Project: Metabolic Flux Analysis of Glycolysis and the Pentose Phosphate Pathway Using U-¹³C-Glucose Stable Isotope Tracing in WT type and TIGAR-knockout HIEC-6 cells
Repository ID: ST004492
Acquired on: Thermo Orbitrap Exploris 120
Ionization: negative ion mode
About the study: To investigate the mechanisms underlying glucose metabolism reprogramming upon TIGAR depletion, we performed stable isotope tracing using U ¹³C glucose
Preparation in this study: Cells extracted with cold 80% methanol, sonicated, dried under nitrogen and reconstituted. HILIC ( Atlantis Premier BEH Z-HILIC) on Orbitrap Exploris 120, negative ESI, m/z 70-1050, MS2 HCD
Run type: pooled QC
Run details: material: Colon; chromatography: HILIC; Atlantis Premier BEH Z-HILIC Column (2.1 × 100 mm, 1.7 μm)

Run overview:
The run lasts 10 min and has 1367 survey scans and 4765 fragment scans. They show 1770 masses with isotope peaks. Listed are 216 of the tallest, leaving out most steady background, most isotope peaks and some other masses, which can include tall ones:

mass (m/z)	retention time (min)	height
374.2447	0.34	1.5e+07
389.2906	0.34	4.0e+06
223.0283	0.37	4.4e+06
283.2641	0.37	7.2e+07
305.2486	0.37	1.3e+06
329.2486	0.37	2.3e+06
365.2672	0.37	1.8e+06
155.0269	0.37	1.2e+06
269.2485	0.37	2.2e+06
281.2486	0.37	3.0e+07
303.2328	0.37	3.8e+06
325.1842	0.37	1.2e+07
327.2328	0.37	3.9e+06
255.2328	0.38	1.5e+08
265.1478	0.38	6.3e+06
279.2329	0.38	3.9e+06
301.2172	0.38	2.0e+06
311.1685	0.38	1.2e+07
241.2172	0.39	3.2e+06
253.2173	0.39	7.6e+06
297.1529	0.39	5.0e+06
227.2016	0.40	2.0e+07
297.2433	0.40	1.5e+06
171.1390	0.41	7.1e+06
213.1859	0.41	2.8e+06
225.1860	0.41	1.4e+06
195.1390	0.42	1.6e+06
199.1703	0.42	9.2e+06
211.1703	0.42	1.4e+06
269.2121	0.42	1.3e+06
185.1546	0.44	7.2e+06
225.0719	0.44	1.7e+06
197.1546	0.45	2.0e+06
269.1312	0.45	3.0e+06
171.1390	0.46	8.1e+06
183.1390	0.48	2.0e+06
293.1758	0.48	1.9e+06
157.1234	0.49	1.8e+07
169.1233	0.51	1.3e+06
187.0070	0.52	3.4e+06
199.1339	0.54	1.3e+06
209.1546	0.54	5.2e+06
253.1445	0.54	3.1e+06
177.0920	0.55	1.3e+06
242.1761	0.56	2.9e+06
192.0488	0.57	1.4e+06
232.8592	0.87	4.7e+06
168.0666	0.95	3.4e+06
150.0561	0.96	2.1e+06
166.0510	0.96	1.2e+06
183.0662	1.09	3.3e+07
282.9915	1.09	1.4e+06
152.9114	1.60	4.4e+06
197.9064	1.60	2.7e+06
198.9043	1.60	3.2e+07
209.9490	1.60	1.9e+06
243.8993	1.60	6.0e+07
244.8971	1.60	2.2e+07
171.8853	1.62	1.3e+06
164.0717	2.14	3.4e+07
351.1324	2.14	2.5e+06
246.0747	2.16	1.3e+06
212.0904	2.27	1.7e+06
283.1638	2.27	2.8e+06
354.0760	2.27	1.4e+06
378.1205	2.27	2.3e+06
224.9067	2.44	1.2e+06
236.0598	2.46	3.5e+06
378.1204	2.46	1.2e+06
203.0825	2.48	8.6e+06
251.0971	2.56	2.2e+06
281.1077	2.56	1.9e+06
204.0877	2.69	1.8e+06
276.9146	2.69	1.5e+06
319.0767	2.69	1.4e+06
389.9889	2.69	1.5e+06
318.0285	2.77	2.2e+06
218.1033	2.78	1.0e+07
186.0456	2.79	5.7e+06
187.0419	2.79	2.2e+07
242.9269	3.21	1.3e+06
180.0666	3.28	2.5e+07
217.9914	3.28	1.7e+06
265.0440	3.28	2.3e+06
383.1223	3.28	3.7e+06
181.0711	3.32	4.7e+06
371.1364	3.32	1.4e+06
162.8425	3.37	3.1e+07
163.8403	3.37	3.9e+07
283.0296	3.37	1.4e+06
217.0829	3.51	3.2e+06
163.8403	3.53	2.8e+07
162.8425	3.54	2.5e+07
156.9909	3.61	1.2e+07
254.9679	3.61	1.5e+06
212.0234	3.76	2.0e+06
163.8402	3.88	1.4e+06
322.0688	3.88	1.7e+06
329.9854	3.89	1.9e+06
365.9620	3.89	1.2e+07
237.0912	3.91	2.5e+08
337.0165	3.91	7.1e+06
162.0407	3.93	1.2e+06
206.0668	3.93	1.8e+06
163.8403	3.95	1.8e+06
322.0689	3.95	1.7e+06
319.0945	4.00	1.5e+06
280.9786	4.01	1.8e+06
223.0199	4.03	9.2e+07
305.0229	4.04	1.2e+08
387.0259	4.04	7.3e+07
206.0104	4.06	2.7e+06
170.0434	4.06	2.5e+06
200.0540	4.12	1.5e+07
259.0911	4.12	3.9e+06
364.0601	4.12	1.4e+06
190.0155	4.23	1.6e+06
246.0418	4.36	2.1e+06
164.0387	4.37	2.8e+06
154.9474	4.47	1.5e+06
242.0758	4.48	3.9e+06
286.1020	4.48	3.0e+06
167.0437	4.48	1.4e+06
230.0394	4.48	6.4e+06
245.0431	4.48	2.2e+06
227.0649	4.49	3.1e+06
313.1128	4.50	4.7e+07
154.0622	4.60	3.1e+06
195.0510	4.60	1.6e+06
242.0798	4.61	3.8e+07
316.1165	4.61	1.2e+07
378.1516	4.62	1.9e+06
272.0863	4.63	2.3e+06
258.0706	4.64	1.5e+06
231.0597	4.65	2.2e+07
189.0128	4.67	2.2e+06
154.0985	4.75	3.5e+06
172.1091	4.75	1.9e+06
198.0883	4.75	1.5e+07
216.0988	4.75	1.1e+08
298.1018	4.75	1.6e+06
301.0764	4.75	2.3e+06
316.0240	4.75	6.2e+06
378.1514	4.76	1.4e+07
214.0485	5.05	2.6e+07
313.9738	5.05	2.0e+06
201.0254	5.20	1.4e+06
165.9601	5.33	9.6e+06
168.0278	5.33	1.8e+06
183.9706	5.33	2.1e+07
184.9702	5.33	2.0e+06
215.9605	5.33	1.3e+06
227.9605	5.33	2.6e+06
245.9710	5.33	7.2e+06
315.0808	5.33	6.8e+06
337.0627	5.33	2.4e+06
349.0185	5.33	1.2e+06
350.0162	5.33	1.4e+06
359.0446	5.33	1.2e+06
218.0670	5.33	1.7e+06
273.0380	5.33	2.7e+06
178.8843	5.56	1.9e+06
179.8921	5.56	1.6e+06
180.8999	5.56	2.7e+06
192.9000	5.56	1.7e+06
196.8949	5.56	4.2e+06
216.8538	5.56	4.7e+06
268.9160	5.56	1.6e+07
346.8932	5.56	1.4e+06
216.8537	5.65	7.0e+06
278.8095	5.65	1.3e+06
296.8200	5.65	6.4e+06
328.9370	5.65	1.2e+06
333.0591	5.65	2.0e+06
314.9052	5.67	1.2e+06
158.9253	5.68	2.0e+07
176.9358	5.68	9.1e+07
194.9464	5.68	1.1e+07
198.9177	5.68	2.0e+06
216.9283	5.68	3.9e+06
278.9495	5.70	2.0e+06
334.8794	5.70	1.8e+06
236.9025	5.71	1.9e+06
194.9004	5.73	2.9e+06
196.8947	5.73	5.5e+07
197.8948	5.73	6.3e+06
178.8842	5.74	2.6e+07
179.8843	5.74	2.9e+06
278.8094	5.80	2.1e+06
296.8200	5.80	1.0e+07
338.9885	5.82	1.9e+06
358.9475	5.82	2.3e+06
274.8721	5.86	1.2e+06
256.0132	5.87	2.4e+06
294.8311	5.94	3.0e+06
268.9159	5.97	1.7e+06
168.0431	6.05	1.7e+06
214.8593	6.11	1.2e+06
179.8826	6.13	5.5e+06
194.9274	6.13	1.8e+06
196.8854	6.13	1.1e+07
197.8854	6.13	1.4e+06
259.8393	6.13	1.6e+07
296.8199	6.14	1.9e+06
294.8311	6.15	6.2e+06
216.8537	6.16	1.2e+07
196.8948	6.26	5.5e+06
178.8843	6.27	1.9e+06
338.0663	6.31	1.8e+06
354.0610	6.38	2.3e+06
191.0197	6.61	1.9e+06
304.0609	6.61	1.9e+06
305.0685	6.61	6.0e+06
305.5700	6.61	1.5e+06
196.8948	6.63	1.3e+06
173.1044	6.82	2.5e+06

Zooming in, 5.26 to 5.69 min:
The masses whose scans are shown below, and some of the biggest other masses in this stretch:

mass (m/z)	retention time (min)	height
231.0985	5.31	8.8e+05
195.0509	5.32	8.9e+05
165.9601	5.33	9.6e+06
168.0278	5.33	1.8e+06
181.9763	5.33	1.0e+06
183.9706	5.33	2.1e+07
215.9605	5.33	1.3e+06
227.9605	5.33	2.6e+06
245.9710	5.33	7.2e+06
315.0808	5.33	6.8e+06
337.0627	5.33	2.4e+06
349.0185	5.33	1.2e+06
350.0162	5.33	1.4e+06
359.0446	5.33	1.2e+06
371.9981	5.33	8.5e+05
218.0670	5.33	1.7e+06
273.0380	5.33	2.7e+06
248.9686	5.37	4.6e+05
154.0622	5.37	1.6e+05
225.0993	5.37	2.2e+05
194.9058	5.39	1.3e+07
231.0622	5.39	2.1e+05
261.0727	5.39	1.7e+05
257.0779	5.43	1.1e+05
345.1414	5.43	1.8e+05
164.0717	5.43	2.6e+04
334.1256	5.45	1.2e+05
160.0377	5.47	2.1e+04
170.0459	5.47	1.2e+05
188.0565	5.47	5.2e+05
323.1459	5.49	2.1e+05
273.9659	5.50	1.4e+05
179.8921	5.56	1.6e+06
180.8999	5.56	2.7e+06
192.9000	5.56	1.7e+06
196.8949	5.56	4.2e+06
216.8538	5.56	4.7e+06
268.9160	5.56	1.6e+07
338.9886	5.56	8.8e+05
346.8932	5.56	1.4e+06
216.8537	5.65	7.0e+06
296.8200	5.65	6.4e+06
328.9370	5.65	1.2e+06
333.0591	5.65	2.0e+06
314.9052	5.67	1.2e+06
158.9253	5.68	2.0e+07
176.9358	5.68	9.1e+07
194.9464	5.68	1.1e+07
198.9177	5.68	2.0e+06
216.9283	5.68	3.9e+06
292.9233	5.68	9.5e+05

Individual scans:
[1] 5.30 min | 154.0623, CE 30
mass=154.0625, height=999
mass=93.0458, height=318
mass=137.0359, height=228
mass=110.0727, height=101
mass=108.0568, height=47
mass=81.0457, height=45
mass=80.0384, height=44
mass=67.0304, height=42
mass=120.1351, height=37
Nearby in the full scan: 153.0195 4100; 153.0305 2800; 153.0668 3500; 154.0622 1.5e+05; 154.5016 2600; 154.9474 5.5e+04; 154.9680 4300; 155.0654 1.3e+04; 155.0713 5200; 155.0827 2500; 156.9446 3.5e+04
Neutral formula C6H9N3O2 ([M-H]-); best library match histidine, SMILES O=C(O)C(N)Cc1c[nH]cn1.
Fragment ions:
80.0384: C4H4N2-•
81.0457: C4H5N2- (*Cc1c[nH]cn1)
93.0458: C5H5N2- (CH3NO2 lost)
110.0727: C5H8N3- (CO2 lost)
137.0359: C6H5N2O2- (NH3 lost)
154.0625: precursor

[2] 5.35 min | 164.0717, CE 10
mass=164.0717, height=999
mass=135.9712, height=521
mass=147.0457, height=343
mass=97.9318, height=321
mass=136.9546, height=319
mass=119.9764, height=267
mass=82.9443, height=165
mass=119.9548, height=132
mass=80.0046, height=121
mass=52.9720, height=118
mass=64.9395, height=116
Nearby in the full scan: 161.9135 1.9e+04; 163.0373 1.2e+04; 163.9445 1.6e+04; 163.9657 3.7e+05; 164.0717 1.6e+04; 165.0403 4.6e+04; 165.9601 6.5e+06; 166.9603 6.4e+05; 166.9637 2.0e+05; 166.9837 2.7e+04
Ion formula C9H10NO2-; adduct and structure open. A better scan would help confirm this. The spectrum may be mixed.

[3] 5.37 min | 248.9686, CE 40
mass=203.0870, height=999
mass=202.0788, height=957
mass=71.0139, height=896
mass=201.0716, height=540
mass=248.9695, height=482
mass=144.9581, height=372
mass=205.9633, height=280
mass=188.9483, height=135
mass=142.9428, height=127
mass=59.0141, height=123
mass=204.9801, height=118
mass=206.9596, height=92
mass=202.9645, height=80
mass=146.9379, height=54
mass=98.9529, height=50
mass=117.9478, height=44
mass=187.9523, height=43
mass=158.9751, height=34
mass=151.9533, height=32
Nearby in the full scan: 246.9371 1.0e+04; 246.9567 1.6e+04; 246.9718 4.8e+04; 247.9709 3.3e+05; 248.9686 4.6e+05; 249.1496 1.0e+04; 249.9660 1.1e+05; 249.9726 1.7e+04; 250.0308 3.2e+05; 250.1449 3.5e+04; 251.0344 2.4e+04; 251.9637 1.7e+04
Mass differences fit HNCO to 205.9633, CO2 to 204.9801, C2H4O2 to 188.9483.

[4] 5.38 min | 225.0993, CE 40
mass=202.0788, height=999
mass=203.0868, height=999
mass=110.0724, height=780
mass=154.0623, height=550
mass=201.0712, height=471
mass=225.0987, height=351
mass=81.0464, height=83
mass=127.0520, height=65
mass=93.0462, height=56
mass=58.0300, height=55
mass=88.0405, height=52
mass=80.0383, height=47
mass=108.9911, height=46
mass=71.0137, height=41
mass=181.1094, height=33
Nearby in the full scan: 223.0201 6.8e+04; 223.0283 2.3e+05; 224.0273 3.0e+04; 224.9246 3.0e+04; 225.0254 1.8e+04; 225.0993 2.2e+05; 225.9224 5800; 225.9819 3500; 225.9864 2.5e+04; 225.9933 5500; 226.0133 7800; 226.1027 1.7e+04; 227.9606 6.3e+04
Ion formula C9H13N4O3-; adduct and structure open. Some main peaks are unassigned, so the spectrum may be mixed.

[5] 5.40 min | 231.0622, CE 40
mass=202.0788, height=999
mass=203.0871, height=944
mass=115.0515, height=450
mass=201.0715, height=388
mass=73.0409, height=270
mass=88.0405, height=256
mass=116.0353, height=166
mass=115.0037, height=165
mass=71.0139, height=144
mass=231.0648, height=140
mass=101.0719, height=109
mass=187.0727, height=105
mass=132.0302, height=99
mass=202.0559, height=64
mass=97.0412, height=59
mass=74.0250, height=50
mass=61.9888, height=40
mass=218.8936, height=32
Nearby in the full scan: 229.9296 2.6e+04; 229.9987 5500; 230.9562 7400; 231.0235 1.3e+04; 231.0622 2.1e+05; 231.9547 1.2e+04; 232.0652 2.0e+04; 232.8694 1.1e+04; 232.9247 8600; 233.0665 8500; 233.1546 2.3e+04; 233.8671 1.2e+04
Ion formula C8H11N2O6-; adduct and structure open. Some main peaks are unassigned, so the spectrum may be mixed.

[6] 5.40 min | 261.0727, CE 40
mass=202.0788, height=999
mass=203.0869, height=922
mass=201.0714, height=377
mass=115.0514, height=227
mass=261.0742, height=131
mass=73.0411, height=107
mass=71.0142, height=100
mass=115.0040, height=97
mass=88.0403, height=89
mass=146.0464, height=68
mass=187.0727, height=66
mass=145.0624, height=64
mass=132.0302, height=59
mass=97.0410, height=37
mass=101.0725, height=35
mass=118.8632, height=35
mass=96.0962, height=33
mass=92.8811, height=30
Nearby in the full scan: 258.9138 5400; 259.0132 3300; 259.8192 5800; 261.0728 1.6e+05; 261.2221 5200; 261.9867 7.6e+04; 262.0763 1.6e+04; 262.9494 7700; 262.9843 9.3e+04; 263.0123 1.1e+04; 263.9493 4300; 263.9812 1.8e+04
Best ion formula, uncertain: C9H13N2O7-. Some main peaks are unassigned, so the spectrum may be mixed.

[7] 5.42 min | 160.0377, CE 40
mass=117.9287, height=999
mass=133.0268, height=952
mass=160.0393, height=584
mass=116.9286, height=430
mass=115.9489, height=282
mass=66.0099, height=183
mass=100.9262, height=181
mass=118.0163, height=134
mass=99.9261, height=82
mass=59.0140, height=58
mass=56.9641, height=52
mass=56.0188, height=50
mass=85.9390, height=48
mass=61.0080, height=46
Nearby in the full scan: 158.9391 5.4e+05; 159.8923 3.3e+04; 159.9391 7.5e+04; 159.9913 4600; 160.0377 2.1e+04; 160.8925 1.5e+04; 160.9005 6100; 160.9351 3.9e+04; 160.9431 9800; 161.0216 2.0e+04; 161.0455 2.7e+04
Best ion formula, uncertain: C5H2N7-. The spectrum may be mixed.

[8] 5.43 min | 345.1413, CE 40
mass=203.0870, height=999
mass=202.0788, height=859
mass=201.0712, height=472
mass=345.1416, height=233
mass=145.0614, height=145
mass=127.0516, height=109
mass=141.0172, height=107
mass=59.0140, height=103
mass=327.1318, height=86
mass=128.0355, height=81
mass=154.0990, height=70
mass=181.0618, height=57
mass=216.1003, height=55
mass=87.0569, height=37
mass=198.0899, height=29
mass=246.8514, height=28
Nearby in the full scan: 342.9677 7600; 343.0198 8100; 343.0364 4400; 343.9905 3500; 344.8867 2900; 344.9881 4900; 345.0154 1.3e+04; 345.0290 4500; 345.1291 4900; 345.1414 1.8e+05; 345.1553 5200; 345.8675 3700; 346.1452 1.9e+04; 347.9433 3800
Unknown.

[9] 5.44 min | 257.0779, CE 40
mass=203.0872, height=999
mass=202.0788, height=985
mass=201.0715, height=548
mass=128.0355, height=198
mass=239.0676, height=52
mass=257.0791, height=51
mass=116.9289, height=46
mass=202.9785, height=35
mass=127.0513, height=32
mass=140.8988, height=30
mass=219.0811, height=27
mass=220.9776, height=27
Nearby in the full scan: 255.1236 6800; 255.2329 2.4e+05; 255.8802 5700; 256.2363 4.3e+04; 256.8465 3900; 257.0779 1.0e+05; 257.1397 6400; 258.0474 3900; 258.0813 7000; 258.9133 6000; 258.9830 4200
Best ion formula, uncertain: C10H13N2O6-. Some main peaks are unassigned, so the spectrum may be mixed.

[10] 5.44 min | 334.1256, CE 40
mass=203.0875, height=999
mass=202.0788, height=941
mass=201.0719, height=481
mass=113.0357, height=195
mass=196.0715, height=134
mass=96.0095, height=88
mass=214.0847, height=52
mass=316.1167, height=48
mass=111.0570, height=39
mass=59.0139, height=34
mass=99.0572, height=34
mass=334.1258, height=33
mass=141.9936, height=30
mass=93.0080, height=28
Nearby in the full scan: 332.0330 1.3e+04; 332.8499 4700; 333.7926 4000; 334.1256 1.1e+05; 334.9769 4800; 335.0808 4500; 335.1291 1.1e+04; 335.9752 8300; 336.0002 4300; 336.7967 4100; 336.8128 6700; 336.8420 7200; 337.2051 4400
Unassigned.

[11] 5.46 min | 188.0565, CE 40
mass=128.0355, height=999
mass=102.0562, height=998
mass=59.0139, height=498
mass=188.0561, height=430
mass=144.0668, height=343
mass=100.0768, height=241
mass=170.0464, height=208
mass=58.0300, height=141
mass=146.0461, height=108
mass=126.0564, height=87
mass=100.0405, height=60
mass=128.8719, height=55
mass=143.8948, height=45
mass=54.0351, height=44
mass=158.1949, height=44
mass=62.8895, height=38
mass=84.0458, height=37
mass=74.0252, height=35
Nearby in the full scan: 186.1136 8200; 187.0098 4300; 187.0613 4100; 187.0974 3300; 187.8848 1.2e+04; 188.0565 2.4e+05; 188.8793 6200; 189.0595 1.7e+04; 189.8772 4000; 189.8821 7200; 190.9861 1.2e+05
Level 2: N-acetyl-dl-glutamic acid | C7H11NO5 | [M-H]- | CC(=O)NC(CCC(=O)O)C(=O)O. (Carboxylic acids and derivatives).
Fragment ions:
58.0300: C2H4NO- (C5H6O4 lost)
59.0139: C2H3O2- acetate or sugar cross-ring ion
84.0458: C4H6NO- (C3H4O4 lost)
100.0405: C4H6NO2- (C3H4O3 lost)
100.0768: C5H10NO- (C2O4 lost)
102.0562: C4H8NO2- (C3H2O3 lost)
126.0564: C6H8NO2- (CH2O3 lost)
128.0355: C5H6NO3- (*CC(NC(C)=O)C(=O)O)
144.0668: C6H10NO3- (CO2 lost)
146.0461: C5H8NO4- (C2H2O lost)
170.0464: C7H8NO4- (H2O lost)
188.0561: precursor

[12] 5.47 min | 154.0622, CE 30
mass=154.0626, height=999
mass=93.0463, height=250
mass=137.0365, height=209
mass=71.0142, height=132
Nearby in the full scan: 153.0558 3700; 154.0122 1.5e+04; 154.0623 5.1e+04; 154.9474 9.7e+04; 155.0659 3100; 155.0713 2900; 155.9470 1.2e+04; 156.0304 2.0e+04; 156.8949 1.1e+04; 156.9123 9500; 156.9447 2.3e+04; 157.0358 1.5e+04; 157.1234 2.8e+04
Comes out with scan 4, whose fragments include this mass, so it may be a piece formed before the scan. Without that clue: Ion formula C6H8N3O2-; adduct and structure open. (p = 1.00). Likely class: Carboxylic acids and derivatives.
Fragment ions:
71.0142: C3H3O2- (C3H5N3 lost)
93.0463: C5H5N2- (CH3NO2 lost)
137.0365: C6H5N2O2- (NH3 lost)
154.0626: precursor

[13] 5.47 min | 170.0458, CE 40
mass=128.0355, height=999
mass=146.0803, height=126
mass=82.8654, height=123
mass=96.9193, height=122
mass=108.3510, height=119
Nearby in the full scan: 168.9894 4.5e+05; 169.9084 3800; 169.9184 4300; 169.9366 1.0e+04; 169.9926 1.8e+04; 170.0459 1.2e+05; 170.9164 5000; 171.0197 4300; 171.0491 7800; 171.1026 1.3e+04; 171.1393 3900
Comes out with scan 11, and together they fit one molecule, C7H11NO5, as [M-H]- there and [M-H-H2O]- here. That would make the ion C7H8NO4-.
Fragment ions:
128.0355: C5H6NO3- (C2H2O lost)
Structure candidates for C7H9NO4 [M-H]-, most likely first:
28% 1-acetyl-5-oxopyrrolidine-2-carboxylic acid, CC(=O)N1C(=O)CCC1C(=O)O
72% none of these

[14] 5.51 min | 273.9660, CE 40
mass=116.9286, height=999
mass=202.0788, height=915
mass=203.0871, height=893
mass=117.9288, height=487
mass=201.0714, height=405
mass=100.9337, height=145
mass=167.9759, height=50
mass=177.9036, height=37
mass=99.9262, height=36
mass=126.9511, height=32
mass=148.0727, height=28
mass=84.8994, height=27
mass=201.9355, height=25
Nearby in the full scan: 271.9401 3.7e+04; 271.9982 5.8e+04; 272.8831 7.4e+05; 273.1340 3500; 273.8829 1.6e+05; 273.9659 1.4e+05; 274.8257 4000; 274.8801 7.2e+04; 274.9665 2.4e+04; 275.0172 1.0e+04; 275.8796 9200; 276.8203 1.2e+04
Reads as inorganic or metal-containing ion. (p = 0.80) The spectrum may be mixed.

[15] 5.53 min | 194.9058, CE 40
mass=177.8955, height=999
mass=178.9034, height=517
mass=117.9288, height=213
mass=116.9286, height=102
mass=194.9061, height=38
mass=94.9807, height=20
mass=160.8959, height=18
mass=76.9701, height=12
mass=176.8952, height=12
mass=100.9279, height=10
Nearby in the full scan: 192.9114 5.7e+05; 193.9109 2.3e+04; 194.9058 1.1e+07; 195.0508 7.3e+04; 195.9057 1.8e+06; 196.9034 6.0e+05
Reads as inorganic or metal-containing ion. (p = 0.80)

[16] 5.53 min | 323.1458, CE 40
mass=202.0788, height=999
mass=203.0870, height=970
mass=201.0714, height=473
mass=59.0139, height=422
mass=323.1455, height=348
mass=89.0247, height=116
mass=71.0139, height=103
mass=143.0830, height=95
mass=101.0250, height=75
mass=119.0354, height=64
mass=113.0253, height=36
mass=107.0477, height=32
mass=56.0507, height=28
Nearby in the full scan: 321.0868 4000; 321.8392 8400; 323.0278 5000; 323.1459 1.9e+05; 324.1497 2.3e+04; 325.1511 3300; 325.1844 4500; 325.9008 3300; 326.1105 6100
Unknown.

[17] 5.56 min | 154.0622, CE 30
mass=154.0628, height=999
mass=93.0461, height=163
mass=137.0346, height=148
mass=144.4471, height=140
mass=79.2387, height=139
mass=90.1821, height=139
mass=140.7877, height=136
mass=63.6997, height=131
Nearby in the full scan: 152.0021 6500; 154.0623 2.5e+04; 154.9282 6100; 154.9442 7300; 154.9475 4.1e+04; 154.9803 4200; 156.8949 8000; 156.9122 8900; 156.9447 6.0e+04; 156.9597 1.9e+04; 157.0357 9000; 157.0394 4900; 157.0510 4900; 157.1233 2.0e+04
Appears at about the same time as scan 4, whose fragments include this mass, so it may be a piece broken off in the ion source. Without that clue: Ion formula C6H8N3O2-; adduct and structure open. A better scan would help confirm this.

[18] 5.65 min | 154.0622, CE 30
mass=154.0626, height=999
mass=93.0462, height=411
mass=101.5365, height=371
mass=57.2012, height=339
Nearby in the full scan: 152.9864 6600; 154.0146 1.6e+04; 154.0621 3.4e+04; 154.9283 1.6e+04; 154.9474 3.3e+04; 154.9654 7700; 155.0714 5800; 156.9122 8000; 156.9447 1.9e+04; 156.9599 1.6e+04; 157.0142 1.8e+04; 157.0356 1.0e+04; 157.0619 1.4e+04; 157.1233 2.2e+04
This mass peaks at the same time as that of scan 4, whose fragments include this mass, so it may be a piece broken off in the ion source. From this scan alone: Ion formula C6H8N3O2-; adduct and structure open. A better scan would help confirm this.

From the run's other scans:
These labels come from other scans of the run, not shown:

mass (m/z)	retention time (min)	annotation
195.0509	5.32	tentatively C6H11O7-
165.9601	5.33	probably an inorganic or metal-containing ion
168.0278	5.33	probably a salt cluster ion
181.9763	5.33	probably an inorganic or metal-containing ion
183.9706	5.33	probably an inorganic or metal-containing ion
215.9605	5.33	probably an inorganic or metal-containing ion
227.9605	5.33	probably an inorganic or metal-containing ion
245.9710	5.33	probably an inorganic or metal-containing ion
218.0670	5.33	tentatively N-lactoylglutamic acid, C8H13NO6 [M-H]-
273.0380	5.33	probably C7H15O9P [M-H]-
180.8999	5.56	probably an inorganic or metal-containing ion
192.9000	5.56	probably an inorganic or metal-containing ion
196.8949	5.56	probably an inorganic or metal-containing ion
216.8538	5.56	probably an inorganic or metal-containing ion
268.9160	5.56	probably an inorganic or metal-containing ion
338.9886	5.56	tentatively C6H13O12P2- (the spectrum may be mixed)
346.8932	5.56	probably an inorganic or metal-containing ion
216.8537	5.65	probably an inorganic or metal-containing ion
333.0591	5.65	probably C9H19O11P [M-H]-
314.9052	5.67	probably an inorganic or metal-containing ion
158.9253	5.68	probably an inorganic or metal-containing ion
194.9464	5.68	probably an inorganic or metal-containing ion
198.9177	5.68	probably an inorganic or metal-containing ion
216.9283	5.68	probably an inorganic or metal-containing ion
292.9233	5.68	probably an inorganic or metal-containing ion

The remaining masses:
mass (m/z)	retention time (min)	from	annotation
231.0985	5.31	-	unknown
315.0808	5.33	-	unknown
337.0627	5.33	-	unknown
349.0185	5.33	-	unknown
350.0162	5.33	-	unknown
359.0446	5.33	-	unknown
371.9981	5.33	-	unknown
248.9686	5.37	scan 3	unknown
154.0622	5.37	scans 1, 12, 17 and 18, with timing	putatively histidine, C6H9N3O2 [M-H]-, though it may just be an in-source fragment of the molecule that gives 225.0993 (C9H13N4O3-)
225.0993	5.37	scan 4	probably C9H13N4O3- (the spectrum may be mixed)
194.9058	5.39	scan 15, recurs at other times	probably an inorganic or metal-containing ion (perhaps background, or a peak's tail)
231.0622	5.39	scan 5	probably C8H11N2O6- (the spectrum may be mixed)
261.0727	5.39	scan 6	tentatively C9H13N2O7- (the spectrum may be mixed)
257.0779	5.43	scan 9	tentatively C10H13N2O6- (the spectrum may be mixed)
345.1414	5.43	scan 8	unknown
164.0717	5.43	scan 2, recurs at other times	probably C9H10NO2- (the spectrum may be mixed) (perhaps background, or a peak's tail)
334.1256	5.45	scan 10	unknown
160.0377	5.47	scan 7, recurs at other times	tentatively C5H2N7- (the spectrum may be mixed) (perhaps background, or a peak's tail)
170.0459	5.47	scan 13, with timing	probably [M-H-H2O]- of the molecule that gives 188.0565 (putatively N-acetyl-dl-glutamic acid)
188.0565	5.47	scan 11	putatively N-acetyl-dl-glutamic acid, C7H11NO5 [M-H]-
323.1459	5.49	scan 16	unknown
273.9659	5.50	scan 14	probably an inorganic or metal-containing ion
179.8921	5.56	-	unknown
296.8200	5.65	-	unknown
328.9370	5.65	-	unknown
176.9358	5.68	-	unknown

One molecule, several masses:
- At 5.47 min, 2 masses probably come from one molecule, putatively N-acetyl-dl-glutamic acid (C7H11NO5): 188.0565 [M-H]- and 170.0459 [M-H-H2O]-.